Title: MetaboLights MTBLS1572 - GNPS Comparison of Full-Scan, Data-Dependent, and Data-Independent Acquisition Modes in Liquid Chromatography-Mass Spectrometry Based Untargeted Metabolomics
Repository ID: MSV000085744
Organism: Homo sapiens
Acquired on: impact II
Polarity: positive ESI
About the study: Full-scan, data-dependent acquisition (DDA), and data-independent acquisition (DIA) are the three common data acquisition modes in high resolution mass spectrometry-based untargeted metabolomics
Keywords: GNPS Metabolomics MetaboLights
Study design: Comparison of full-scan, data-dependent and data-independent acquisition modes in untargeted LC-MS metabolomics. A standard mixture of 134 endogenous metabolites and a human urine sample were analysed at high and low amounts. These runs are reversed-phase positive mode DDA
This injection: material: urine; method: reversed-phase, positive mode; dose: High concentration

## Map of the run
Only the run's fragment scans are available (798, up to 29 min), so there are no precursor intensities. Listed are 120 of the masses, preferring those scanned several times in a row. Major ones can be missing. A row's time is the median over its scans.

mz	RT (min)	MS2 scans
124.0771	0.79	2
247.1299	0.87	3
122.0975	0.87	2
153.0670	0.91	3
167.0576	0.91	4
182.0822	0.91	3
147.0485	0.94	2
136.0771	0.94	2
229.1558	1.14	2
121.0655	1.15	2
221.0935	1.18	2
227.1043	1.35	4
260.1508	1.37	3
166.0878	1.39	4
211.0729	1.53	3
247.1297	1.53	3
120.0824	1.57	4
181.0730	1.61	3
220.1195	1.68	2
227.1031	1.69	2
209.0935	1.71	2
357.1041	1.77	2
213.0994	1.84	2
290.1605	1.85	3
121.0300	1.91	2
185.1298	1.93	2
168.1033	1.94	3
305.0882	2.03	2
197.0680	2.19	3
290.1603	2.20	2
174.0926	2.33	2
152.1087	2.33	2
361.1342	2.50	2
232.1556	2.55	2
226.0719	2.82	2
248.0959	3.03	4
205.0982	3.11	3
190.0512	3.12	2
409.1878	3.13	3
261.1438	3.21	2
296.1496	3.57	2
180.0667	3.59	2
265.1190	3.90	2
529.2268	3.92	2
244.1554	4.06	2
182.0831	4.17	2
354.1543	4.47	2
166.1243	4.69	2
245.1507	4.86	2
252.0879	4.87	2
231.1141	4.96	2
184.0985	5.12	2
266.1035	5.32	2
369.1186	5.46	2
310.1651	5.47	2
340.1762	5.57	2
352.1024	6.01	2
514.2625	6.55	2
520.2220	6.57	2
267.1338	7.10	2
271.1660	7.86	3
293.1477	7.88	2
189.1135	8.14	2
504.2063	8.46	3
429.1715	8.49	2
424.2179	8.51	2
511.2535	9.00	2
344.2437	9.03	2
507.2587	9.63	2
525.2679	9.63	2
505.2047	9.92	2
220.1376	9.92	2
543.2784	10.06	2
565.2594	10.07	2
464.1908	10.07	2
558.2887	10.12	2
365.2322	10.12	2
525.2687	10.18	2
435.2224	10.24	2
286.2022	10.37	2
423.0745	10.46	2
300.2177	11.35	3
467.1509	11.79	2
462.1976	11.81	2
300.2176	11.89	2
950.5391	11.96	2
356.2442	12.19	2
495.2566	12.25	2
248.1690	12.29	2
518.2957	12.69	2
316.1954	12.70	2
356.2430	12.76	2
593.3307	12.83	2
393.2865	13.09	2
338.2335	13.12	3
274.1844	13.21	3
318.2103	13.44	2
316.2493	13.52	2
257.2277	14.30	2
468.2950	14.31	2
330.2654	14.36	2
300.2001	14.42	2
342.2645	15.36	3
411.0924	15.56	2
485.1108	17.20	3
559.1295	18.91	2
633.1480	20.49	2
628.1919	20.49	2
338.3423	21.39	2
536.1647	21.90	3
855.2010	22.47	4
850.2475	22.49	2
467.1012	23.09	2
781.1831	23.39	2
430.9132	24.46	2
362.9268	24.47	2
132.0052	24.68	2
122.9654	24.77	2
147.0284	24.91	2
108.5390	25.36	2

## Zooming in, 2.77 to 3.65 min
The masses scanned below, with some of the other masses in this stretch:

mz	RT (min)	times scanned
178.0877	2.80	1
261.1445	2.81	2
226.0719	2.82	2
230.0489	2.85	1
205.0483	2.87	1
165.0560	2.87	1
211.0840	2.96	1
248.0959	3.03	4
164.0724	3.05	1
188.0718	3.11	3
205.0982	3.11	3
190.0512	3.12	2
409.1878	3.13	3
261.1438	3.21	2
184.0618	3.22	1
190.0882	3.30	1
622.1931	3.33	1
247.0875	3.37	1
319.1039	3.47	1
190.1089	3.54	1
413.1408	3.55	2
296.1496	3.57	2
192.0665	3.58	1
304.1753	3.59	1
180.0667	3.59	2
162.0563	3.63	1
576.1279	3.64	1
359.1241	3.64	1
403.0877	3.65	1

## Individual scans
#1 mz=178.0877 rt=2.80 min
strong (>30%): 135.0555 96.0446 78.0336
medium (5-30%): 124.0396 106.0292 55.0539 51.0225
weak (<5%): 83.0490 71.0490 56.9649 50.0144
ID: Ion C10H12NO2+, likely [M+H]+ of C10H11NO2; structure open. Estimated probability 0.83.
Fragment ions:
  51.0225 C4H3+
  55.0539 C4H7+
  78.0336 C5H4N+
  96.0446 C5H6NO+
  106.0292 C6H4NO+
  124.0396 C6H6NO2+
Candidates for C10H11NO2 [M+H]+, with the chance of each:
  cyclobutyl pyridine-2-carboxylate, O=C(OC1CCC1)c1ccccn1 (0.25)
  cyclopropylmethyl pyridine-2-carboxylate, O=C(OCC1CC1)c1ccccn1 (0.13)
  3,3-dimethyl-2H-pyrano[2,3-b]pyridin-4-one, CC1(C)COc2ncccc2C1=O (0.04)
  none of these (0.58)

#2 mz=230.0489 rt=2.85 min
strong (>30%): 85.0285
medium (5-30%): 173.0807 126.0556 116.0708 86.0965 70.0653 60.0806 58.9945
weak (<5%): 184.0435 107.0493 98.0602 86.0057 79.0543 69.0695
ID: Ion formula probably C9H12NO4S+. This spectrum alone may not be enough to confirm it. Estimated probability 0.68.
Fragment ions:
  58.9945 C2H3S+
  69.0695 C5H9+
  70.0653 C4H8N+
  79.0543 C6H7+
  85.0285 C4H5O2+
  86.0057 C3H4NS+
  107.0493 C7H7O+
  116.0708 C5H10NO2+
  126.0556 C6H8NO2+

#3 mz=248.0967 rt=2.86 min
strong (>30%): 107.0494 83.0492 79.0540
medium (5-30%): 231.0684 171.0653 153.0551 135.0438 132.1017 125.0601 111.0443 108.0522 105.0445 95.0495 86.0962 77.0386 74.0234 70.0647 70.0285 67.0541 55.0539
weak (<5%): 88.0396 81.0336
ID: Ion formula probably C10H18NO4S+. Estimated probability 0.77.
Fragment ions:
  55.0539 C4H7+
  67.0541 C5H7+
  77.0386 C6H5+
  79.0540 C6H7+
  83.0492 C5H7O+
  95.0495 C6H7O+
  107.0494 C7H7O+
  111.0443 C6H7O2+
  125.0601 C7H9O2+
  135.0438 C8H7O2+
  153.0551 C8H9O3+
  171.0653 C8H11O4+
  231.0684 C10H15O4S+

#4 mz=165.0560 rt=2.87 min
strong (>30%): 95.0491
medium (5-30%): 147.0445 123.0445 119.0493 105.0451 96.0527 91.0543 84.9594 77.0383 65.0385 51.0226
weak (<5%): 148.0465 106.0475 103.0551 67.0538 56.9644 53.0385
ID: The ion is C9H9O3+. Estimated probability 1.00.
Fragment ions:
  51.0226 C4H3+
  65.0385 C5H5+
  77.0383 C6H5+
  91.0543 C7H7+
  95.0491 C6H7O+
  119.0493 C8H7O+
  123.0445 C7H7O2+
  147.0445 C9H7O2+

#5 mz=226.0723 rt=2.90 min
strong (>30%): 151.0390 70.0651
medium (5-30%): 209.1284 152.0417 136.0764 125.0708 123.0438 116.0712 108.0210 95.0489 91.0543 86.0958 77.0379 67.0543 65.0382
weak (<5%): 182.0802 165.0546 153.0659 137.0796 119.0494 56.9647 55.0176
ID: Ion C10H12NO5+, likely [M+H]+ of C10H11NO5; structure open. Estimated probability 0.98. Likely class: Carboxylic acids and derivatives.
Fragment ions:
  55.0176 C3H3O+
  65.0382 C5H5+
  67.0543 C5H7+
  70.0651 C4H8N+
  77.0379 C6H5+
  91.0543 C7H7+
  95.0489 C6H7O+
  119.0494 C8H7O+
  123.0438 C7H7O2+
  136.0764 C8H10NO+
  151.0390 C8H7O3+
  165.0546 C9H9O3+
  182.0802 C9H12NO3+
Candidates for C10H11NO5 [M+H]+, with the chance of each:
  3-Methoxy-4-hydroxyhippuric acid, COc1cc(C(=O)NCC(=O)O)ccc1O (0.18)
  none of these (0.82)

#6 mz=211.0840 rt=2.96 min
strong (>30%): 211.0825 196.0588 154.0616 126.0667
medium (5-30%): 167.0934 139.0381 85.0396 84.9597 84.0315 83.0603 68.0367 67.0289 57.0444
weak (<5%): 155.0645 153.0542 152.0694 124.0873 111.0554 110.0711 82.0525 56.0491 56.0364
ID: Neutral formula C8H10N4O3 ([M+H]+); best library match 1,3,7-trimethyluric acid, SMILES Cn1c(=O)c2c([nH]c(=O)n2C)n(C)c1=O.
Fragment ions:
  56.0491 C3H6N+
  57.0444 C2H5N2+
  83.0603 C4H7N2+
  85.0396 C3H5N2O+
  110.0711 C5H8N3+
  111.0554 C5H7N2O+
  124.0873 C6H10N3+
  126.0667 C5H8N3O+
  154.0616 C6H8N3O2+
  167.0934 C7H11N4O+
  211.0825 precursor

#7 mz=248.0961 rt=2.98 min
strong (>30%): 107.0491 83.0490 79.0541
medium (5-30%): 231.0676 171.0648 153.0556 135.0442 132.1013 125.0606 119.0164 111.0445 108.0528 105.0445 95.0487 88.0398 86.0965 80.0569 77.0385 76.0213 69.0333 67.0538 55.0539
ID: Ion formula probably C10H18NO4S+. Estimated probability 0.77.
Fragment ions:
  55.0539 C4H7+
  67.0538 C5H7+
  69.0333 C4H5O+
  77.0385 C6H5+
  79.0541 C6H7+
  83.0490 C5H7O+
  95.0487 C6H7O+
  107.0491 C7H7O+
  111.0445 C6H7O2+
  119.0164 C4H7O2S+
  125.0606 C7H9O2+
  135.0442 C8H7O2+
  153.0556 C8H9O3+
  171.0648 C8H11O4+
  231.0676 C10H15O4S+

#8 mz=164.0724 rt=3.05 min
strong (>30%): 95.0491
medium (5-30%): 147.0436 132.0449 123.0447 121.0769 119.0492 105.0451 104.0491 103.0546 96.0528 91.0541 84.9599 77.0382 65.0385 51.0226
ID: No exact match. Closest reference: 4-(Aminomethyl)benzoic acid, NCc1ccc(C(=O)O)cc1 ([M+H]+ 152.0706), shifted by +12.0000 (+C). Likely C9H9NO2, observed as [M+H]+. The scaffold is a hypothesis.
Fragment ions:
  51.0226 C4H3+
  65.0385 C5H5+
  77.0382 C6H5+
  91.0541 C7H7+
  95.0491 C6H7O+
  103.0546 C8H7+
  119.0492 C8H7O+
  147.0436 C9H7O2+

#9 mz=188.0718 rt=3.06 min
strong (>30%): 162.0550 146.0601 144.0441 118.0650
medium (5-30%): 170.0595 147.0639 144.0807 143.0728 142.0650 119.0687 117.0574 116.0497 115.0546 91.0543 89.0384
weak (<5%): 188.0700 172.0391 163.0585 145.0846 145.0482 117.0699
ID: The ion is C11H10NO2+. Estimated probability 1.00.
Fragment ions:
  89.0384 C7H5+
  91.0543 C7H7+
  115.0546 C9H7+
  116.0497 C8H6N+
  117.0699 C9H9+
  118.0650 C8H8N+
  142.0650 C10H8N+
  144.0441 C9H6NO+
  144.0807 C10H10N+
  146.0601 C9H8NO+
  162.0550 C9H8NO2+
  170.0595 C11H8NO+
  188.0700 precursor

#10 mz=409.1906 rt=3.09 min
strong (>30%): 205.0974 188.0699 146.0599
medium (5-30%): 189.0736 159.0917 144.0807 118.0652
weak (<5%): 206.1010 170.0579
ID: The ion is C22H25N4O4+. Estimated probability 0.99. Likely class: Indoles and derivatives.
Fragment ions:
  118.0652 C8H8N+
  144.0807 C10H10N+
  146.0599 C9H8NO+
  159.0917 C10H11N2+
  188.0699 C11H10NO2+
  205.0974 C11H13N2O2+

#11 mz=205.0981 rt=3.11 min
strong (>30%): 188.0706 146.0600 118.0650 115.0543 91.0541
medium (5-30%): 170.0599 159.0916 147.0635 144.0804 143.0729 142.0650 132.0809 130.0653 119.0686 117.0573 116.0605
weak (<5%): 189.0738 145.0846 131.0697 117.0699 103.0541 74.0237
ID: Tryptophan, C11H12N2O2, [M+H]+, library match (level 2). SMILES NC(Cc1c[nH]c2ccccc12)C(=O)O. Belongs to Indoles and derivatives.
Fragment ions:
  91.0541 C7H7+
  115.0543 C9H7+
  117.0699 C9H9+
  118.0650 C8H8N+ (*c1c[nH]c2ccccc12)
  130.0653 C9H8N+ indolylmethyl (quinolinium)
  132.0809 C9H10N+ (*Cc1c[nH]c2ccccc12)
  142.0650 C10H8N+
  144.0804 C10H10N+
  146.0600 C9H8NO+
  159.0916 C10H11N2+ tryptophan immonium
  170.0599 C11H8NO+
  188.0706 C11H10NO2+

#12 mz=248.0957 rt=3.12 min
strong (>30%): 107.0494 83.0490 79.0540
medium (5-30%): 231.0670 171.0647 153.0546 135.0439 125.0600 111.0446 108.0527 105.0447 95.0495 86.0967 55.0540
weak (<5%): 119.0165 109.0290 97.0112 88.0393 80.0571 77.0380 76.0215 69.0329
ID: The ion is C10H18NO4S+. Estimated probability 0.99.
Fragment ions:
  55.0540 C4H7+
  77.0380 C6H5+
  79.0540 C6H7+
  83.0490 C5H7O+
  95.0495 C6H7O+
  97.0112 C5H5S+
  107.0494 C7H7O+
  109.0290 C6H5O2+
  111.0446 C6H7O2+
  125.0600 C7H9O2+
  135.0439 C8H7O2+
  153.0546 C8H9O3+
  171.0647 C8H11O4+
  231.0670 C10H15O4S+

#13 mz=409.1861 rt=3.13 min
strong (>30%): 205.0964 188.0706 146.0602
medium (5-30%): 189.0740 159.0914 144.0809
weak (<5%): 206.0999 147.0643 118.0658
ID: Comes out with scan 11, and together they fit one molecule, C11H12N2O2, as [M+H]+ there and [2M+H]+ here. That would make the ion C22H25N4O4+.
Fragment ions:
  118.0658 C8H8N+
  144.0809 C10H10N+
  146.0602 C9H8NO+
  159.0914 C10H11N2+
  188.0706 C11H10NO2+
  205.0964 C11H13N2O2+

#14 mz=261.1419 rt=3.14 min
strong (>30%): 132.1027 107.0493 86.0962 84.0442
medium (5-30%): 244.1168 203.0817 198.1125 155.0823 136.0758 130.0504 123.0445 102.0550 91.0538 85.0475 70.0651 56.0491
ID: By mass alone: 86.0962 C5H12N+, 70.0651 C4H8N+, 56.0491 C3H6N+.

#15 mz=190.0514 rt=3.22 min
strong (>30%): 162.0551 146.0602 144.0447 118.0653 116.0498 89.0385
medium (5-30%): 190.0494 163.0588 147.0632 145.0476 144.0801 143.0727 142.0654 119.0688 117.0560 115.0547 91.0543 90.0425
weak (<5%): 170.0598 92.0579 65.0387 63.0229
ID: Ion C10H8NO3+, likely [M+H]+ of C10H7NO3; structure open. Estimated probability 0.92.
Fragment ions:
  89.0385 C7H5+
  91.0543 C7H7+
  115.0547 C9H7+
  116.0498 C8H6N+
  118.0653 C8H8N+
  144.0447 C9H6NO+
  146.0602 C9H8NO+
  162.0551 C9H8NO2+
  190.0494 precursor

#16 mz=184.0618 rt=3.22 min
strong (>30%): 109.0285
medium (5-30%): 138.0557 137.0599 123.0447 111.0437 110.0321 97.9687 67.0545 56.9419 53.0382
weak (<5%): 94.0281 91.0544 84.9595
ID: The ion is C8H10NO4+. Estimated probability 0.99.
Fragment ions:
  53.0382 C4H5+
  67.0545 C5H7+
  91.0544 C7H7+
  94.0281 C5H4NO+
  109.0285 C6H5O2+
  111.0437 C6H7O2+
  123.0447 C7H7O2+
  138.0557 C7H8NO2+

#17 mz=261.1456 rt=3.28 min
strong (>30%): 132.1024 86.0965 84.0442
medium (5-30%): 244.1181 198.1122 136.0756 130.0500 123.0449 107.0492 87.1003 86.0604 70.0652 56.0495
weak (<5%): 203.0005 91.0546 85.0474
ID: Formula C11H20N2O5, ion [M+H]+. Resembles gamma-Glutamylleucine (CC(C)CC(NC(=O)CCC(N)C(=O)O)C(=O)O) but not peak for peak; possibly an isomer. Class: Carboxylic acids and derivatives.
Fragment ions:
  56.0495 C3H6N+
  84.0442 C4H6NO+
  86.0604 C4H8NO+
  86.0965 C5H12N+
  130.0500 C5H8NO3+
  132.1024 C6H14NO2+
  198.1122 C10H16NO3+
  244.1181 C11H18NO5+

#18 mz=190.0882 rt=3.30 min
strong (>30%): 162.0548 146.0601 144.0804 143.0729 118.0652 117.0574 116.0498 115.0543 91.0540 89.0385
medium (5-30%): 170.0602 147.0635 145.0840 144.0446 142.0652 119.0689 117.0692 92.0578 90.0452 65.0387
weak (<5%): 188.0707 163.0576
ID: Ion C11H12NO2+, likely [M+H]+ of C11H11NO2; structure open. Estimated probability 0.80.
Fragment ions:
  65.0387 C5H5+
  89.0385 C7H5+
  91.0540 C7H7+
  115.0543 C9H7+
  116.0498 C8H6N+
  117.0692 C9H9+
  118.0652 C8H8N+
  142.0652 C10H8N+
  144.0446 C9H6NO+
  144.0804 C10H10N+
  146.0601 C9H8NO+
  162.0548 C9H8NO2+

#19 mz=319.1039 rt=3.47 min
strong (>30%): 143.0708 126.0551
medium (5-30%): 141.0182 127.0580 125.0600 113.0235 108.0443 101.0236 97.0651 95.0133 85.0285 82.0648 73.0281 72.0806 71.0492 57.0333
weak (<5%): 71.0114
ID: Ion C13H19O9+, likely [M+H]+ of C13H18O9; structure open. Estimated probability 0.84.
Fragment ions:
  57.0333 C3H5O+
  71.0114 C3H3O2+
  71.0492 C4H7O+
  73.0281 C3H5O2+
  85.0285 C4H5O2+
  95.0133 C5H3O2+
  97.0651 C6H9O+
  101.0236 C4H5O3+
  113.0235 C5H5O3+
  125.0600 C7H9O2+
  141.0182 C6H5O4+
  143.0708 C7H11O3+
Candidates for C13H18O9 [M+H]+, with the chance of each:
  CCC1OC(C)=C(OC2OC(C(=O)O)C(O)C(O)C2O)C1=O (in silico) (0.11)
  CC1=C(OC2OC(C(=O)O)C(O)C(O)C2O)C(=O)CC(C)O1 (in silico) (0.04)
  none of these (0.85)

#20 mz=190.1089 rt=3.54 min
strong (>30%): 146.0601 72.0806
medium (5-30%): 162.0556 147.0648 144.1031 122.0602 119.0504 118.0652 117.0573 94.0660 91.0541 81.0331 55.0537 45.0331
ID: The ion is C8H16NO4+. Estimated probability 1.00. Likely class: Carboxylic acids and derivatives.
Fragment ions:
  45.0331 C2H5O+
  55.0537 C4H7+
  72.0806 C4H10N+
  81.0331 C5H5O+
  91.0541 C7H7+
  94.0660 C6H8N+
  118.0652 C8H8N+
  119.0504 C8H7O+
  122.0602 C7H8NO+
  144.1031 C7H14NO2+

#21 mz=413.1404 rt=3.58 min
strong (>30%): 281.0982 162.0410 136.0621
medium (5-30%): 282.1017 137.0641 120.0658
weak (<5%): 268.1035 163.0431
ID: Level 2: N6-Threonylcarbamoyladenosine | C15H20N6O8 | [M+H]+ | CC(O)C(NC(=O)Nc1ncnc2c1ncn2C1OC(CO)C(O)C1O)C(=O)O A positional isomer or stereoisomer could give the same spectrum. Belongs to Nucleosides, nucleotides, and analogues > Purine nucleosides.
Fragment ions:
  120.0658 C4H10NO3+ (*NC(C(=O)O)C(C)O)

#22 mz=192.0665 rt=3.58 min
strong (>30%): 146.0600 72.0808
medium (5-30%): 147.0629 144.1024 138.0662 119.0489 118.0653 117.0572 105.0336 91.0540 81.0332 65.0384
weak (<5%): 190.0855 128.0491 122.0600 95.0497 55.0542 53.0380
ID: Tentative: 5-hydroxyindole-3-acetic acid (C10H9NO3, [M+H]+), O=C(O)Cc1c[nH]c2ccc(O)cc12, or a close isomer. (Indoles and derivatives).
Fragment ions:
  91.0540 C7H7+
  118.0653 C8H8N+
  119.0489 C8H7O+
  128.0491 C9H6N+
  146.0600 C9H8NO+

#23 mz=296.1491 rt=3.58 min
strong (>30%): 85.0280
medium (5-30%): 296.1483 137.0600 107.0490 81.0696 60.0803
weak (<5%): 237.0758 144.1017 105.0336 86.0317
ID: The ion is C15H22NO5+. Estimated probability 1.00. Likely class: Fatty Acyls.
Fragment ions:
  60.0803 C3H10N+
  81.0696 C6H9+
  85.0280 C4H5O2+
  105.0336 C7H5O+
  107.0490 C7H7O+
  137.0600 C8H9O2+
  296.1483 precursor
Candidates for C15H21NO5 [M+H]+, with the chance of each:
  4-hydroxyphenylacetoylcarnitine, C[N+](C)(C)CC(CC(=O)[O-])OC(=O)Cc1ccc(O)cc1 (0.23)
  C[N+](C)(C)CC(CC(=O)[O-])OC(=O)Cc1cccc(O)c1 (in silico) (0.03)
  none of these (0.74)

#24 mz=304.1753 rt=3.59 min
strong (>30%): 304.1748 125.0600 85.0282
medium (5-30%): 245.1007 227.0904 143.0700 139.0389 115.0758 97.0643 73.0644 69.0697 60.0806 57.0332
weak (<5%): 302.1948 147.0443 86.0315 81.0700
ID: [M+H]+ of CAR 7:1;O2, C14H25NO6 (rule-based lipid annotation). Only the carbons, unsaturation and extra oxygens of the chain are known.
Fragment ions:
  57.0332 C3H5O+
  60.0806 C3H10N+
  69.0697 C5H9+
  73.0644 C4H9O+
  81.0700 C6H9+
  85.0282 C4H5O2+
  97.0643 C6H9O+
  115.0758 C6H11O2+
  125.0600 C7H9O2+
  139.0389 C7H7O3+
  143.0700 C7H11O3+
  147.0443 C9H7O2+
  227.0904 C11H15O5+
  245.1007 C11H17O6+
  304.1748 precursor

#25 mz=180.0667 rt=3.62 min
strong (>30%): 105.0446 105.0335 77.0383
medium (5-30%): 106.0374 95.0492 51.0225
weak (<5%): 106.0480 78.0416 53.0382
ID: The ion is C9H10NO3+. Estimated probability 1.00.
Fragment ions:
  51.0225 C4H3+
  77.0383 C6H5+
  95.0492 C6H7O+
  105.0335 C7H5O+

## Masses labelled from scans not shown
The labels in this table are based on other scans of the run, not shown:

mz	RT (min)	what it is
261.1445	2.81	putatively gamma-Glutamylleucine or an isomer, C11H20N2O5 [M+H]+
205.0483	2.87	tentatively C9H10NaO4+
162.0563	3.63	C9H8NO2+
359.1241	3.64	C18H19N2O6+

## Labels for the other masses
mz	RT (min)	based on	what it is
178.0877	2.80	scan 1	probably C10H11NO2 [M+H]+
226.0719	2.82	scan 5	probably C10H11NO5 [M+H]+
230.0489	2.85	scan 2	tentatively C9H12NO4S+
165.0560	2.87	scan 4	C9H9O3+
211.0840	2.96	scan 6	putatively 1,3,7-trimethyluric acid, C8H10N4O3 [M+H]+
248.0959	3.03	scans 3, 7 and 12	tentatively C10H18NO4S+
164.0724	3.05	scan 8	probably C9H9NO2 [M+H]+
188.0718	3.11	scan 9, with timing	probably [M+H-NH3]+ of the molecule that gives 205.0982 (putatively Tryptophan)
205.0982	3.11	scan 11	putatively Tryptophan, C11H12N2O2 [M+H]+
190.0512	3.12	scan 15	probably C10H7NO3 [M+H]+
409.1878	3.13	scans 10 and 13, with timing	probably [2M+H]+ of the molecule that gives 205.0982 (putatively Tryptophan)
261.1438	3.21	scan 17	tentatively gamma-Glutamylleucine or an isomer, C11H20N2O5 [M+H]+
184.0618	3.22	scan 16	C8H10NO4+
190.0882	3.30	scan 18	probably C11H11NO2 [M+H]+
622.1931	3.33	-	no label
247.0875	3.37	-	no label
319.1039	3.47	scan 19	probably C13H18O9 [M+H]+
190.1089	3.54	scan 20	C8H16NO4+
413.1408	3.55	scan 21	putatively N6-Threonylcarbamoyladenosine, C15H20N6O8 [M+H]+
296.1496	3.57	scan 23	C15H22NO5+
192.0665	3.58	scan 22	tentatively 5-hydroxyindole-3-acetic acid or an isomer, C10H9NO3 [M+H]+
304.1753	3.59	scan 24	CAR 7:1;O2, C14H25NO6 [M+H]+
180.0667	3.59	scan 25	C9H10NO3+
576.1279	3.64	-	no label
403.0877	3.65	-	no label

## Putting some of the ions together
- At 3.11 min, 3 masses probably come from one molecule, putatively Tryptophan (C11H12N2O2): 205.0982 [M+H]+, 409.1878 [2M+H]+ and 188.0718 [M+H-NH3]+.